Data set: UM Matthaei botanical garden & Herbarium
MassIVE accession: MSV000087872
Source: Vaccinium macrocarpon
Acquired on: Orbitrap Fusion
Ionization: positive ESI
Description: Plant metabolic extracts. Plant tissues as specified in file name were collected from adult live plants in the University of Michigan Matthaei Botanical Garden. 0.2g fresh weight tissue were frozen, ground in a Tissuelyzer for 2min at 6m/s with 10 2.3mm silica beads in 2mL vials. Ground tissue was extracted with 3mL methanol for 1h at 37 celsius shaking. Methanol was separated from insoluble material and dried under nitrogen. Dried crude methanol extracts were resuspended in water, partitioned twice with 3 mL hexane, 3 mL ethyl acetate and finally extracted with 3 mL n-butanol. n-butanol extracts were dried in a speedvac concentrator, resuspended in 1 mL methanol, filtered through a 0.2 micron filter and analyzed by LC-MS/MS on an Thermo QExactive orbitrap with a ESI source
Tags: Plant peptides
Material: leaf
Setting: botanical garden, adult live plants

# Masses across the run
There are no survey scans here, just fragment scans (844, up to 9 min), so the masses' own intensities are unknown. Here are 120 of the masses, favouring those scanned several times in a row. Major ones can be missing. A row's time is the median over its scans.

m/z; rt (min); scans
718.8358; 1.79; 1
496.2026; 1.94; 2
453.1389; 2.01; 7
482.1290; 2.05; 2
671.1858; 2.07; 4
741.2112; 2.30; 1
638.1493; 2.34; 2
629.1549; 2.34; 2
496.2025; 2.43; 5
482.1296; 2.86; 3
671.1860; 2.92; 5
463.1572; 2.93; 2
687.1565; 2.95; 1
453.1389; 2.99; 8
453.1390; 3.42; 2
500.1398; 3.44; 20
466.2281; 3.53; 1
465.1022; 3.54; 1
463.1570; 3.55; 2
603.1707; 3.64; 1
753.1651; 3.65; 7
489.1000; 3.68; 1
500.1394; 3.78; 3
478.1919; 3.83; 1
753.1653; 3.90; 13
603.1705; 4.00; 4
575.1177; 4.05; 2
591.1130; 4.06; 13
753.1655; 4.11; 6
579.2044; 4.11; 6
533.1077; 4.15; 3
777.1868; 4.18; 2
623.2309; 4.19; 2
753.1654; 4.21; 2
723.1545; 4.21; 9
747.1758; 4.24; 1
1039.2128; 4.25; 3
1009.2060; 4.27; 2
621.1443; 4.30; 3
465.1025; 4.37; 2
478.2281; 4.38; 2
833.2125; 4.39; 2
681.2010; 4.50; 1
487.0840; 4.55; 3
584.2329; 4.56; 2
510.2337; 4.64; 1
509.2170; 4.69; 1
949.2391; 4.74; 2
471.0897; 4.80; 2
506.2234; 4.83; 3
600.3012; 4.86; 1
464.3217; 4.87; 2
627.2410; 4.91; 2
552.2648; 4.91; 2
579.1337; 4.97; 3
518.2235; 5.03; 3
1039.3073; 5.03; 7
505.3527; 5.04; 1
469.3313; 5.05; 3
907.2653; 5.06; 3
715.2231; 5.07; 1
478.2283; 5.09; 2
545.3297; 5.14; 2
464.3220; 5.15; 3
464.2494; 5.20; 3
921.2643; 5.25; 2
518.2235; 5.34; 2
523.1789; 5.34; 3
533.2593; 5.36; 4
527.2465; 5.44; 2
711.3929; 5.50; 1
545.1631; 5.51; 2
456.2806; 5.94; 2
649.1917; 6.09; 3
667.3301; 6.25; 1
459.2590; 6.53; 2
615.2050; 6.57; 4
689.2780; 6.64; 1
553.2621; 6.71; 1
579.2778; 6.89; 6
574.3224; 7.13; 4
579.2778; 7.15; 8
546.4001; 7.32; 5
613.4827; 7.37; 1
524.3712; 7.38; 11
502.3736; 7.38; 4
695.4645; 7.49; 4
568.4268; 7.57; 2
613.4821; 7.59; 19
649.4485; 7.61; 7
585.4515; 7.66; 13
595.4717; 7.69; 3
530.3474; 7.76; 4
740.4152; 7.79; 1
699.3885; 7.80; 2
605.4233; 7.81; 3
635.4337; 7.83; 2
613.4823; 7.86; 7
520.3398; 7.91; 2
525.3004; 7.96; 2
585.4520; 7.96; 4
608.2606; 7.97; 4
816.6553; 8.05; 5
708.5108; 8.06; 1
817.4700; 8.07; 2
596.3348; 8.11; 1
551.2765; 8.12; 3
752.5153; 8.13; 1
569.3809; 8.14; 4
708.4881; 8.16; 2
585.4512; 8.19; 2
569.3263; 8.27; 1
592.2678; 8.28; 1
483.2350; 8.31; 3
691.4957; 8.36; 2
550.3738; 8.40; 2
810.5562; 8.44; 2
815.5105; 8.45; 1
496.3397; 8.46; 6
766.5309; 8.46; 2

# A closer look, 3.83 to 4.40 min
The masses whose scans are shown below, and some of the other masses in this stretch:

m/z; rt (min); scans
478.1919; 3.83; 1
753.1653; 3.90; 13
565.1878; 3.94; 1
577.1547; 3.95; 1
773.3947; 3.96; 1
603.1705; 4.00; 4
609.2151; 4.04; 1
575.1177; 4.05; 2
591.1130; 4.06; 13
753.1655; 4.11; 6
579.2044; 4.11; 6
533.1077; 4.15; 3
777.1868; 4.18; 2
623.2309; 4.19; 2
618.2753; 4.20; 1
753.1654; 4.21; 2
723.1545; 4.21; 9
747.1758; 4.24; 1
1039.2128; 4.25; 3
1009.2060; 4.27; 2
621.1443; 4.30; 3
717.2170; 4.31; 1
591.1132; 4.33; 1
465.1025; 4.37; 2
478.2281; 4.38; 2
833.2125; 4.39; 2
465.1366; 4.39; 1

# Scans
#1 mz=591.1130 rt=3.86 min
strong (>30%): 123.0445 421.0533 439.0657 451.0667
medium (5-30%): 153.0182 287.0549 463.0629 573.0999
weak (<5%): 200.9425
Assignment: Likely formula C30H22O13 ([M+H]+, ion C30H23O13+). Estimated probability 0.94.
Peak formulas, by exact mass:
  123.0445: C7H7O2+
  153.0182: C7H5O4+
  287.0549: C15H11O6+
  439.0657: C22H15O10+
  451.0667: C23H15O10+
Ranked candidates for C30H22O13 [M+H]+:
  O=C1c2c(O)cc(O)cc2OC2(c3ccc(O)c(O)c3)Oc3cc(O)c4c(c3C12O)OC(c1ccc(O)c(O)c1)C(O)C4 (in silico) (0.10)
  O=C1c2c(O)cc(O)cc2OC12c1c(cc(O)c3c1OC(c1ccc(O)c(O)c1)C(O)C3)OC2(O)c1ccc(O)c(O)c1 (in silico) (0.04)
  something else (0.86)

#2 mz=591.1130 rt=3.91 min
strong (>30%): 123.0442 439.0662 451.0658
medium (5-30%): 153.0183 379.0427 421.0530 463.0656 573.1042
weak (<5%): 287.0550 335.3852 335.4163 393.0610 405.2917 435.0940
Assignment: Likely formula C30H22O13 ([M+H]+, ion C30H23O13+). Estimated probability 0.94.
Peak formulas, by exact mass:
  123.0442: C7H7O2+
  153.0183: C7H5O4+
  287.0550: C15H11O6+
  439.0662: C22H15O10+
  451.0658: C23H15O10+
  463.0656: C24H15O10+
  573.1042: C30H21O12+
Ranked candidates for C30H22O13 [M+H]+:
  O=C1c2c(O)cc(O)cc2OC2(c3ccc(O)c(O)c3)Oc3cc(O)c4c(c3C12O)OC(c1ccc(O)c(O)c1)C(O)C4 (in silico) (0.10)
  O=C1c2c(O)cc(O)cc2OC12c1c(cc(O)c3c1OC(c1ccc(O)c(O)c1)C(O)C3)OC2(O)c1ccc(O)c(O)c1 (in silico) (0.04)
  something else (0.86)

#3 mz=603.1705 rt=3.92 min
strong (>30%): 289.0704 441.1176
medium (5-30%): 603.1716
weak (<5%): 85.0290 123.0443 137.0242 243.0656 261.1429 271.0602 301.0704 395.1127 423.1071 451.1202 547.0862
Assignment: Likely formula C29H30O14 ([M+H]+, ion C29H31O14+). Estimated probability 0.75.
Peak formulas, by exact mass:
  289.0704: C15H13O6+
  395.1127: C22H19O7+
  423.1071: C23H19O8+
  441.1176: C23H21O9+
  603.1716: C29H31O14+ (precursor)

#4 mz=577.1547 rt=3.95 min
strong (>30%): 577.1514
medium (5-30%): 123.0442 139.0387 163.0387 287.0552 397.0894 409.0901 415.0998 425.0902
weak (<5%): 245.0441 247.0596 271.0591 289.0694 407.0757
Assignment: Low-mass fragments fit 123.0442 C7H7O2+. Ranked ion formulas (unconfirmed): C25H30NaO14+, score 0.13. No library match.

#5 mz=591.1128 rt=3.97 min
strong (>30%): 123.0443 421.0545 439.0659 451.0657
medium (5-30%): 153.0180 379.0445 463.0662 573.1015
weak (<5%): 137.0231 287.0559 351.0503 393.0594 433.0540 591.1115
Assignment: Composition C30H23O13+; not identified further. Estimated probability 1.00.
Peak formulas, by exact mass:
  123.0443: C7H7O2+
  153.0180: C7H5O4+
  379.0445: C20H11O8+
  421.0545: C22H13O9+
  439.0659: C22H15O10+
  451.0657: C23H15O10+
  463.0662: C24H15O10+
  573.1015: C30H21O12+
  591.1115: C30H23O13+ (precursor)

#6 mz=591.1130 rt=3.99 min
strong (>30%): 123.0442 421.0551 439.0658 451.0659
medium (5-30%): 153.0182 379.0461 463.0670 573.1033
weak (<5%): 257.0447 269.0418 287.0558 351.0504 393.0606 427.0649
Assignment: Composition C30H23O13+; not identified further. Estimated probability 1.00.
Peak formulas, by exact mass:
  123.0442: C7H7O2+
  153.0182: C7H5O4+
  287.0558: C15H11O6+
  379.0461: C20H11O8+
  421.0551: C22H13O9+
  439.0658: C22H15O10+
  451.0659: C23H15O10+
  463.0670: C24H15O10+
  573.1033: C30H21O12+

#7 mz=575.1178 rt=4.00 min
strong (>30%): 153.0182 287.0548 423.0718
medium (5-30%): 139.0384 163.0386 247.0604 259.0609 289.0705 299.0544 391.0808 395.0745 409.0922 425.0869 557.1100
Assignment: Likely formula C30H22O12 ([M+H]+, ion C30H23O12+). Estimated probability 0.91.
Peak formulas, by exact mass:
  139.0384: C7H7O3+
  153.0182: C7H5O4+
  163.0386: C9H7O3+
  247.0604: C13H11O5+
  259.0609: C14H11O5+
  287.0548: C15H11O6+
  289.0705: C15H13O6+
  299.0544: C16H11O6+
  391.0808: C22H15O7+
  395.0745: C21H15O8+
  409.0922: C22H17O8+
  423.0718: C22H15O9+
  425.0869: C22H17O9+
  557.1100: C30H21O11+
Ranked candidates for C30H22O12 [M+H]+:
  O=C1Cc2c(O)cc3c(c2OC1c1ccc(O)c(O)c1)C1c2c(O)cc(O)cc2OC(c2ccc(O)c(O)c2)(O3)C1O (in silico) (0.06)
  O=C1Cc2c(O)cc(O)c(C3C(=O)C(c4ccc(O)c(O)c4)Oc4cc(O)cc(O)c43)c2OC1c1ccc(O)c(O)c1 (0.04)
  something else (0.90)

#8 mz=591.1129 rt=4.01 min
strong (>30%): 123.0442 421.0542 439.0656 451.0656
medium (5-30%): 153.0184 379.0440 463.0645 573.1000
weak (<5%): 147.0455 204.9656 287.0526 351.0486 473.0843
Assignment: Likely formula C30H22O13 ([M+H]+, ion C30H23O13+). Estimated probability 0.94.
Peak formulas, by exact mass:
  123.0442: C7H7O2+
  153.0184: C7H5O4+
  379.0440: C20H11O8+
  421.0542: C22H13O9+
  439.0656: C22H15O10+
  451.0656: C23H15O10+
  463.0645: C24H15O10+
Ranked candidates for C30H22O13 [M+H]+:
  O=C1c2c(O)cc(O)cc2OC2(c3ccc(O)c(O)c3)Oc3cc(O)c4c(c3C12O)OC(c1ccc(O)c(O)c1)C(O)C4 (in silico) (0.10)
  O=C1c2c(O)cc(O)cc2OC12c1c(cc(O)c3c1OC(c1ccc(O)c(O)c1)C(O)C3)OC2(O)c1ccc(O)c(O)c1 (in silico) (0.04)
  something else (0.86)

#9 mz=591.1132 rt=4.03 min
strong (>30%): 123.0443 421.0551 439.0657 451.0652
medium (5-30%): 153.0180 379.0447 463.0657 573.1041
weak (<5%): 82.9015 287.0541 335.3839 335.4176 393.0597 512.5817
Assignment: Likely formula C30H22O13 ([M+H]+, ion C30H23O13+). Estimated probability 0.94.
Peak formulas, by exact mass:
  123.0443: C7H7O2+
  153.0180: C7H5O4+
  287.0541: C15H11O6+
  379.0447: C20H11O8+
  393.0597: C21H13O8+
  421.0551: C22H13O9+
  439.0657: C22H15O10+
  451.0652: C23H15O10+
  463.0657: C24H15O10+
  573.1041: C30H21O12+
Ranked candidates for C30H22O13 [M+H]+:
  O=C1c2c(O)cc(O)cc2OC2(c3ccc(O)c(O)c3)Oc3cc(O)c4c(c3C12O)OC(c1ccc(O)c(O)c1)C(O)C4 (in silico) (0.10)
  O=C1c2c(O)cc(O)cc2OC12c1c(cc(O)c3c1OC(c1ccc(O)c(O)c1)C(O)C3)OC2(O)c1ccc(O)c(O)c1 (in silico) (0.04)
  something else (0.86)

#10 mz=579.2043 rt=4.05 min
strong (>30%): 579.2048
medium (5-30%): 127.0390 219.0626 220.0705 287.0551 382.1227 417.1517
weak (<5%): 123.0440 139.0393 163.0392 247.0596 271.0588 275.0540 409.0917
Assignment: Likely formula C26H36O13 ([M+Na]+, ion C26H36NaO13+). Estimated probability 0.95. Likely class: Lignan glycosides.
Peak formulas, by exact mass:
  123.0440: C7H7O2+
  127.0390: C6H7O3+
  139.0393: C7H7O3+
  163.0392: C9H7O3+
  219.0626: C10H12NaO4+
  220.0705: C10H13NaO4+•
  247.0596: C13H11O5+
  271.0588: C13H12NaO5+
  287.0551: C15H11O6+
  382.1227: C16H23NaO9+•
  417.1517: C20H26NaO8+
  579.2048: C26H36NaO13+ (precursor)

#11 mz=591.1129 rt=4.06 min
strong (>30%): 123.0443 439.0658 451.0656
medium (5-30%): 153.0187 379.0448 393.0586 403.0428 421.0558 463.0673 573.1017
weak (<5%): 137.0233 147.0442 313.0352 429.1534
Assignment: Likely formula C30H22O13 ([M+H]+, ion C30H23O13+). Estimated probability 0.94.
Peak formulas, by exact mass:
  123.0443: C7H7O2+
  153.0187: C7H5O4+
  379.0448: C20H11O8+
  421.0558: C22H13O9+
  439.0658: C22H15O10+
  451.0656: C23H15O10+
  463.0673: C24H15O10+
  573.1017: C30H21O12+
Ranked candidates for C30H22O13 [M+H]+:
  O=C1c2c(O)cc(O)cc2OC2(c3ccc(O)c(O)c3)Oc3cc(O)c4c(c3C12O)OC(c1ccc(O)c(O)c1)C(O)C4 (in silico) (0.10)
  O=C1c2c(O)cc(O)cc2OC12c1c(cc(O)c3c1OC(c1ccc(O)c(O)c1)C(O)C3)OC2(O)c1ccc(O)c(O)c1 (in silico) (0.04)
  something else (0.86)

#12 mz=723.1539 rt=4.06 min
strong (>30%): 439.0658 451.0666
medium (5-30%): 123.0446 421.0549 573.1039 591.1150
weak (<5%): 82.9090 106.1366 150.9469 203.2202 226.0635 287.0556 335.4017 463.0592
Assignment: Likely formula C35H30O17 ([M+H]+, ion C35H31O17+). Estimated probability 0.90.
Peak formulas, by exact mass:
  123.0446: C7H7O2+
  421.0549: C22H13O9+
  439.0658: C22H15O10+
  451.0666: C23H15O10+
  573.1039: C30H21O12+
  591.1150: C30H23O13+

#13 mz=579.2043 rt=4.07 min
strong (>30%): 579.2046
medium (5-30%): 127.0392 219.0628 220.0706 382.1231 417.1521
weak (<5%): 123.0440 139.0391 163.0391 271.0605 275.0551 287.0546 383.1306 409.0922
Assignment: Likely formula C26H36O13 ([M+Na]+, ion C26H36NaO13+). Estimated probability 0.95.
Peak formulas, by exact mass:
  123.0440: C7H7O2+
  127.0392: C6H7O3+
  139.0391: C7H7O3+
  163.0391: C9H7O3+
  219.0628: C10H12NaO4+
  220.0706: C10H13NaO4+•
  271.0605: C15H11O5+
  275.0551: C14H11O6+
  287.0546: C15H11O6+
  382.1231: C16H23NaO9+•
  383.1306: C16H24NaO9+
  417.1521: C20H26NaO8+
  579.2046: C26H36NaO13+ (precursor)

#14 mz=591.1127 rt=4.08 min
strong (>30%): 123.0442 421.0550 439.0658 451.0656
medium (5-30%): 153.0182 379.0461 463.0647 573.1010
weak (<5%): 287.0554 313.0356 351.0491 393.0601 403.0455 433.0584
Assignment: Likely formula C30H22O13 ([M+H]+, ion C30H23O13+). Estimated probability 0.94.
Peak formulas, by exact mass:
  123.0442: C7H7O2+
  153.0182: C7H5O4+
  379.0461: C20H11O8+
  421.0550: C22H13O9+
  439.0658: C22H15O10+
  451.0656: C23H15O10+
  463.0647: C24H15O10+
  573.1010: C30H21O12+
Ranked candidates for C30H22O13 [M+H]+:
  O=C1c2c(O)cc(O)cc2OC2(c3ccc(O)c(O)c3)Oc3cc(O)c4c(c3C12O)OC(c1ccc(O)c(O)c1)C(O)C4 (in silico) (0.10)
  O=C1c2c(O)cc(O)cc2OC12c1c(cc(O)c3c1OC(c1ccc(O)c(O)c1)C(O)C3)OC2(O)c1ccc(O)c(O)c1 (in silico) (0.04)
  something else (0.86)

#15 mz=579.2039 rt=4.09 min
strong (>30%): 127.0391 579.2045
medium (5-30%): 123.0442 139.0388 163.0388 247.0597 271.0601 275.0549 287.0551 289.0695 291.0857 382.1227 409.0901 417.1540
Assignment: Likely formula C26H36O13 ([M+Na]+, ion C26H36NaO13+). Estimated probability 0.98. Likely class: Lignan glycosides.
Peak formulas, by exact mass:
  123.0442: C7H7O2+
  127.0391: C6H7O3+
  139.0388: C7H7O3+
  163.0388: C9H7O3+
  247.0597: C13H11O5+
  271.0601: C15H11O5+
  275.0549: C14H11O6+
  287.0551: C15H11O6+
  382.1227: C16H23NaO9+•
  579.2045: C26H36NaO13+ (precursor)

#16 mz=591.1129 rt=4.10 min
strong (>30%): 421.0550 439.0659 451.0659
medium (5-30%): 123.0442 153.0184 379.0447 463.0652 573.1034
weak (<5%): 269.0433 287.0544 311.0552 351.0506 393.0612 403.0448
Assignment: Composition C30H23O13+; not identified further. Estimated probability 1.00.
Peak formulas, by exact mass:
  123.0442: C7H7O2+
  153.0184: C7H5O4+
  379.0447: C20H11O8+
  421.0550: C22H13O9+
  439.0659: C22H15O10+
  451.0659: C23H15O10+
  463.0652: C24H15O10+
  573.1034: C30H21O12+

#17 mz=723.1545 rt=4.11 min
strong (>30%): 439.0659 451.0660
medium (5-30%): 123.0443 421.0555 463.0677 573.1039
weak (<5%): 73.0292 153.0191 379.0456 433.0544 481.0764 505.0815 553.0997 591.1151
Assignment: Likely formula C35H30O17 ([M+H]+, ion C35H31O17+). Estimated probability 0.91.
Peak formulas, by exact mass:
  123.0443: C7H7O2+
  421.0555: C22H13O9+
  439.0659: C22H15O10+
  451.0660: C23H15O10+
  463.0677: C24H15O10+
  573.1039: C30H21O12+
  591.1151: C30H23O13+

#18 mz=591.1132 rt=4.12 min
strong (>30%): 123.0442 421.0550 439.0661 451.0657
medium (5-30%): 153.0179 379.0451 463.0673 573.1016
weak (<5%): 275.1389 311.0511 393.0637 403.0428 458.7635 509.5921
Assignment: Likely formula C30H22O13 ([M+H]+, ion C30H23O13+). Estimated probability 0.94.
Peak formulas, by exact mass:
  123.0442: C7H7O2+
  153.0179: C7H5O4+
  379.0451: C20H11O8+
  421.0550: C22H13O9+
  439.0661: C22H15O10+
  451.0657: C23H15O10+
  463.0673: C24H15O10+
  573.1016: C30H21O12+
Ranked candidates for C30H22O13 [M+H]+:
  O=C1c2c(O)cc(O)cc2OC2(c3ccc(O)c(O)c3)Oc3cc(O)c4c(c3C12O)OC(c1ccc(O)c(O)c1)C(O)C4 (in silico) (0.10)
  O=C1c2c(O)cc(O)cc2OC12c1c(cc(O)c3c1OC(c1ccc(O)c(O)c1)C(O)C3)OC2(O)c1ccc(O)c(O)c1 (in silico) (0.04)
  something else (0.86)

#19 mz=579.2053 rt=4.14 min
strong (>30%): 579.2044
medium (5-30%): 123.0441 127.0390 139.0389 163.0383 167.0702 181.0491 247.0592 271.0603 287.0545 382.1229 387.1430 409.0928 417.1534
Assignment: Likely formula C26H36O13 ([M+Na]+, ion C26H36NaO13+). Estimated probability 0.91. Likely class: Lignan glycosides.
Peak formulas, by exact mass:
  123.0441: C7H7O2+
  127.0390: C6H7O3+
  139.0389: C7H7O3+
  163.0383: C9H7O3+
  167.0702: C9H11O3+
  181.0491: C9H9O4+
  271.0603: C15H11O5+
  382.1229: C16H23NaO9+•
  417.1534: C20H26NaO8+
  579.2044: C26H36NaO13+ (precursor)

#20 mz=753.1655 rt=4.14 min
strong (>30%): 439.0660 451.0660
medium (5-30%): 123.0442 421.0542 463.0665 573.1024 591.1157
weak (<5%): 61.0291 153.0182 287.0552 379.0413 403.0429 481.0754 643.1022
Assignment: Likely formula C36H32O18 ([M+H]+, ion C36H33O18+). Estimated probability 0.89.
Peak formulas, by exact mass:
  123.0442: C7H7O2+
  421.0542: C22H13O9+
  439.0660: C22H15O10+
  451.0660: C23H15O10+
  463.0665: C24H15O10+
  573.1024: C30H21O12+
  591.1157: C30H23O13+

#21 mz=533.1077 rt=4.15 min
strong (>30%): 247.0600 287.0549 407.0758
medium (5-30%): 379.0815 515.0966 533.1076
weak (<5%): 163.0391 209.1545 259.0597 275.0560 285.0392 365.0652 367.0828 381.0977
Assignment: Likely formula C28H20O11 ([M+H]+, ion C28H21O11+). Estimated probability 0.78.
Peak formulas, by exact mass:
  247.0600: C13H11O5+
  287.0549: C15H11O6+
  379.0815: C21H15O7+
  407.0758: C22H15O8+
  515.0966: C28H19O10+
  533.1076: C28H21O11+ (precursor)

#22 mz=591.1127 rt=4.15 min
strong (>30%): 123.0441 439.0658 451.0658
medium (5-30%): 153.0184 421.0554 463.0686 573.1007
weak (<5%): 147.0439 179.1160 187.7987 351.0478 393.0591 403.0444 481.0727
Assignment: Likely formula C30H22O13 ([M+H]+, ion C30H23O13+). Estimated probability 0.94.
Peak formulas, by exact mass:
  123.0441: C7H7O2+
  153.0184: C7H5O4+
  421.0554: C22H13O9+
  439.0658: C22H15O10+
  451.0658: C23H15O10+
  463.0686: C24H15O10+
  573.1007: C30H21O12+
Ranked candidates for C30H22O13 [M+H]+:
  O=C1c2c(O)cc(O)cc2OC2(c3ccc(O)c(O)c3)Oc3cc(O)c4c(c3C12O)OC(c1ccc(O)c(O)c1)C(O)C4 (in silico) (0.10)
  O=C1c2c(O)cc(O)cc2OC12c1c(cc(O)c3c1OC(c1ccc(O)c(O)c1)C(O)C3)OC2(O)c1ccc(O)c(O)c1 (in silico) (0.04)
  something else (0.86)

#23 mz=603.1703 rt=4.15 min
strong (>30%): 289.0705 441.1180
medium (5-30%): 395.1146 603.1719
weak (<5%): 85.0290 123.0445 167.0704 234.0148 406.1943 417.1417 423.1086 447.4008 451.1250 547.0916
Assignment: Ion formula probably C27H32NaO14+. A better scan would help confirm this. Estimated probability 0.55.
Peak formulas, by exact mass:
  289.0705: C15H13O6+
  451.1250: C21H23O11+
  603.1719: C27H32NaO14+ (precursor)

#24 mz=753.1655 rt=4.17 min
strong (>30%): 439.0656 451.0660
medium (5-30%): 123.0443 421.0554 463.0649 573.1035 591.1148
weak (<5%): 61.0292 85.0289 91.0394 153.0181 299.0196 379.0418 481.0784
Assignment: Likely formula C36H32O18 ([M+H]+, ion C36H33O18+). Estimated probability 0.88.
Peak formulas, by exact mass:
  123.0443: C7H7O2+
  421.0554: C22H13O9+
  439.0656: C22H15O10+
  451.0660: C23H15O10+
  463.0649: C24H15O10+
  573.1035: C30H21O12+
  591.1148: C30H23O13+

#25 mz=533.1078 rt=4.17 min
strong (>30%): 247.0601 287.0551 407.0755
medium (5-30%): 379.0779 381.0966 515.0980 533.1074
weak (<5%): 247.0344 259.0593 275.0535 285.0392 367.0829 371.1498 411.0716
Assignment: Likely formula C28H20O11 ([M+H]+, ion C28H21O11+). Estimated probability 0.78.
Peak formulas, by exact mass:
  247.0601: C13H11O5+
  287.0551: C15H11O6+
  381.0966: C21H17O7+
  407.0755: C22H15O8+
  515.0980: C28H19O10+
  533.1074: C28H21O11+ (precursor)

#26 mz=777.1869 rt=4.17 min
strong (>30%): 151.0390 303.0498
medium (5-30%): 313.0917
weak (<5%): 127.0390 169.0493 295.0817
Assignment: Composition C35H37O20+; not identified further. Estimated probability 0.95.
Peak formulas, by exact mass:
  151.0390: C8H7O3+
  303.0498: C15H11O7+
  313.0917: C14H17O8+

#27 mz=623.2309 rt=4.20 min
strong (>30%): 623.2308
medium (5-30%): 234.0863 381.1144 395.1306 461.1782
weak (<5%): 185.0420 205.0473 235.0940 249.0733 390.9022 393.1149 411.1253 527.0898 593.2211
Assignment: Likely formula C28H40O14 ([M+Na]+, ion C28H40NaO14+). Estimated probability 0.99.
Peak formulas, by exact mass:
  185.0420: C6H10NaO5+
  205.0473: C9H10NaO4+
  234.0863: C11H15NaO4+•
  235.0940: C11H16NaO4+
  249.0733: C11H14NaO5+
  381.1144: C16H22NaO9+
  393.1149: C17H22NaO9+
  395.1306: C17H24NaO9+
  411.1253: C17H24NaO10+
  461.1782: C22H30NaO9+
  593.2211: C27H38NaO13+
  623.2308: C28H40NaO14+ (precursor)
Ranked candidates for C28H40O14 [M+Na]+:
  COc1cc(CCCO)cc(OC)c1OC(CO)C(O)c1cc(OC)c(OC2OC(CO)C(O)C(O)C2O)c(OC)c1 (in silico) (0.16)
  something else (0.84)

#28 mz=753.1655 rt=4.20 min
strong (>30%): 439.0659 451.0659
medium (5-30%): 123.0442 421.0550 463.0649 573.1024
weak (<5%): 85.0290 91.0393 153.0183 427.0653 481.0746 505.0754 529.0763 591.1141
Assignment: Likely formula C36H32O18 ([M+H]+, ion C36H33O18+). Estimated probability 0.88.
Peak formulas, by exact mass:
  123.0442: C7H7O2+
  421.0550: C22H13O9+
  439.0659: C22H15O10+
  451.0659: C23H15O10+
  463.0649: C24H15O10+
  573.1024: C30H21O12+
  591.1141: C30H23O13+

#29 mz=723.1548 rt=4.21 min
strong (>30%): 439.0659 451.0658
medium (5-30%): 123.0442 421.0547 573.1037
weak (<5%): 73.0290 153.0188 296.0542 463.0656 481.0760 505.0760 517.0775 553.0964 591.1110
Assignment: Likely formula C35H30O17 ([M+H]+, ion C35H31O17+). Estimated probability 0.91.
Peak formulas, by exact mass:
  123.0442: C7H7O2+
  421.0547: C22H13O9+
  439.0659: C22H15O10+
  451.0658: C23H15O10+
  481.0760: C24H17O11+
  505.0760: C26H17O11+
  573.1037: C30H21O12+
  591.1110: C30H23O13+

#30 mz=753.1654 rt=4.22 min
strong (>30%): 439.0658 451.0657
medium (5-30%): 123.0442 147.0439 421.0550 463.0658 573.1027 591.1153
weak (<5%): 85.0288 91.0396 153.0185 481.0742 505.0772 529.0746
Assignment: Likely formula C36H32O18 ([M+H]+, ion C36H33O18+). Estimated probability 0.88.
Peak formulas, by exact mass:
  123.0442: C7H7O2+
  147.0439: C9H7O2+
  421.0550: C22H13O9+
  439.0658: C22H15O10+
  451.0657: C23H15O10+
  463.0658: C24H15O10+
  573.1027: C30H21O12+
  591.1153: C30H23O13+

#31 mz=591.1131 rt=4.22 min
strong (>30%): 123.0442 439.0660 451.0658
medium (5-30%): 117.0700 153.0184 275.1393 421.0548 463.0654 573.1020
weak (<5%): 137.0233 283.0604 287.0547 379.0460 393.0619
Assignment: Composition C30H23O13+; not identified further. Estimated probability 1.00.
Peak formulas, by exact mass:
  117.0700: C9H9+
  123.0442: C7H7O2+
  153.0184: C7H5O4+
  421.0548: C22H13O9+
  439.0660: C22H15O10+
  451.0658: C23H15O10+
  463.0654: C24H15O10+
  573.1020: C30H21O12+

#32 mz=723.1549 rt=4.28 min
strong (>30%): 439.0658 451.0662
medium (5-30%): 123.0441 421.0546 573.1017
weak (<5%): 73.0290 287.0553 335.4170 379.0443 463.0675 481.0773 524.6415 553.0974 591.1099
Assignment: Likely formula C35H30O17 ([M+H]+, ion C35H31O17+). Estimated probability 0.91.
Peak formulas, by exact mass:
  73.0290: C3H5O2+
  123.0441: C7H7O2+
  421.0546: C22H13O9+
  439.0658: C22H15O10+
  451.0662: C23H15O10+
  463.0675: C24H15O10+
  573.1017: C30H21O12+

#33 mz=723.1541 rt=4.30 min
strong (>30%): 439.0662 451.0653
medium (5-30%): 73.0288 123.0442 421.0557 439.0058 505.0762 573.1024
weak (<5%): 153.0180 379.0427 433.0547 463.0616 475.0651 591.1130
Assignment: Likely formula C35H30O17 ([M+H]+, ion C35H31O17+). Estimated probability 0.90.
Peak formulas, by exact mass:
  73.0288: C3H5O2+
  123.0442: C7H7O2+
  421.0557: C22H13O9+
  439.0662: C22H15O10+
  451.0653: C23H15O10+
  475.0651: C25H15O10+
  505.0762: C26H17O11+
  573.1024: C30H21O12+

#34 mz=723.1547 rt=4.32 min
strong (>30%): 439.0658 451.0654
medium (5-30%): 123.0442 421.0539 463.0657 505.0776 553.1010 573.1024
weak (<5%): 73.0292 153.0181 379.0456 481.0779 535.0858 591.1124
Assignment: Likely formula C35H30O17 ([M+H]+, ion C35H31O17+). Estimated probability 0.90.
Peak formulas, by exact mass:
  123.0442: C7H7O2+
  379.0456: C20H11O8+
  421.0539: C22H13O9+
  439.0658: C22H15O10+
  451.0654: C23H15O10+
  463.0657: C24H15O10+
  505.0776: C26H17O11+
  553.1010: C27H21O13+
  573.1024: C30H21O12+

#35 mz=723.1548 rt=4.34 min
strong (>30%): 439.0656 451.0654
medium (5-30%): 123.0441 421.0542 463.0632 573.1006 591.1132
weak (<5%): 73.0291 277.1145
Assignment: Likely formula C35H30O17 ([M+H]+, ion C35H31O17+). Estimated probability 0.91.
Peak formulas, by exact mass:
  123.0441: C7H7O2+
  421.0542: C22H13O9+
  439.0656: C22H15O10+
  451.0654: C23H15O10+
  573.1006: C30H21O12+
  591.1132: C30H23O13+

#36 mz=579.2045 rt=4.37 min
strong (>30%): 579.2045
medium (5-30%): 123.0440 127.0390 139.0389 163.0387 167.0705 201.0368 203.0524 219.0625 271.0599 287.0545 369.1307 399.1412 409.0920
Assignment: Likely formula C26H36O13 ([M+Na]+, ion C26H36NaO13+). Estimated probability 0.99.
Peak formulas, by exact mass:
  123.0440: C7H7O2+
  127.0390: C6H7O3+
  139.0389: C7H7O3+
  163.0387: C9H7O3+
  167.0705: C9H11O3+
  201.0368: C6H10NaO6+
  203.0524: C6H12NaO6+
  219.0625: C10H12NaO4+
  271.0599: C15H11O5+
  287.0545: C15H11O6+
  369.1307: C19H22NaO6+
  399.1412: C20H24NaO7+
  579.2045: C26H36NaO13+ (precursor)

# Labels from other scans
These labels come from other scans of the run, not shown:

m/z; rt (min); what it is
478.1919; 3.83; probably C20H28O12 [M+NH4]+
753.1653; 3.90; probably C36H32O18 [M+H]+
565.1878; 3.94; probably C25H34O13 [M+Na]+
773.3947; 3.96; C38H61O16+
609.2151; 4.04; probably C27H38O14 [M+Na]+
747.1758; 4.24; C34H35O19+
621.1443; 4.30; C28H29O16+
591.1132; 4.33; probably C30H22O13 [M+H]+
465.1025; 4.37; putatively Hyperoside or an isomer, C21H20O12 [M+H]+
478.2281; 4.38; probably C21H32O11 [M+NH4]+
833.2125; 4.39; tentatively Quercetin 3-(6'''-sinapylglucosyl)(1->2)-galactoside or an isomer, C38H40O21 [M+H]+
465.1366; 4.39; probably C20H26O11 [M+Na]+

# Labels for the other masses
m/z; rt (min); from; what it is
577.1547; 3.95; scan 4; unlabelled
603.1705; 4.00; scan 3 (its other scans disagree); probably C29H30O14 [M+H]+
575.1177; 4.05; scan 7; probably C30H22O12 [M+H]+
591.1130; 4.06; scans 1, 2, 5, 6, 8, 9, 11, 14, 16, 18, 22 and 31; probably C30H22O13 [M+H]+
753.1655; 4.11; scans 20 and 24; probably C36H32O18 [M+H]+
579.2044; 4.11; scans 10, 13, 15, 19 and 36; probably C26H36O13 [M+Na]+
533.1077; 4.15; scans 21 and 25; probably C28H20O11 [M+H]+
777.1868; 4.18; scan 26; C35H37O20+
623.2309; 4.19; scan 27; probably C28H40O14 [M+Na]+
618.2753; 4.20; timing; probably [M+NH4]+ of the molecule that gives 623.2309 (C28H40O14)
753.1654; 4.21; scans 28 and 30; probably C36H32O18 [M+H]+
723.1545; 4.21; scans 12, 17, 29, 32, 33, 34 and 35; probably C35H30O17 [M+H]+
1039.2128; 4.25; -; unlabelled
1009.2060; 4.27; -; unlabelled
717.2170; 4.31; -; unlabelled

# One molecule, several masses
- At 4.19 min, 2 masses probably come from one molecule, C28H40O14: 623.2309 [M+Na]+ and 618.2753 [M+NH4]+.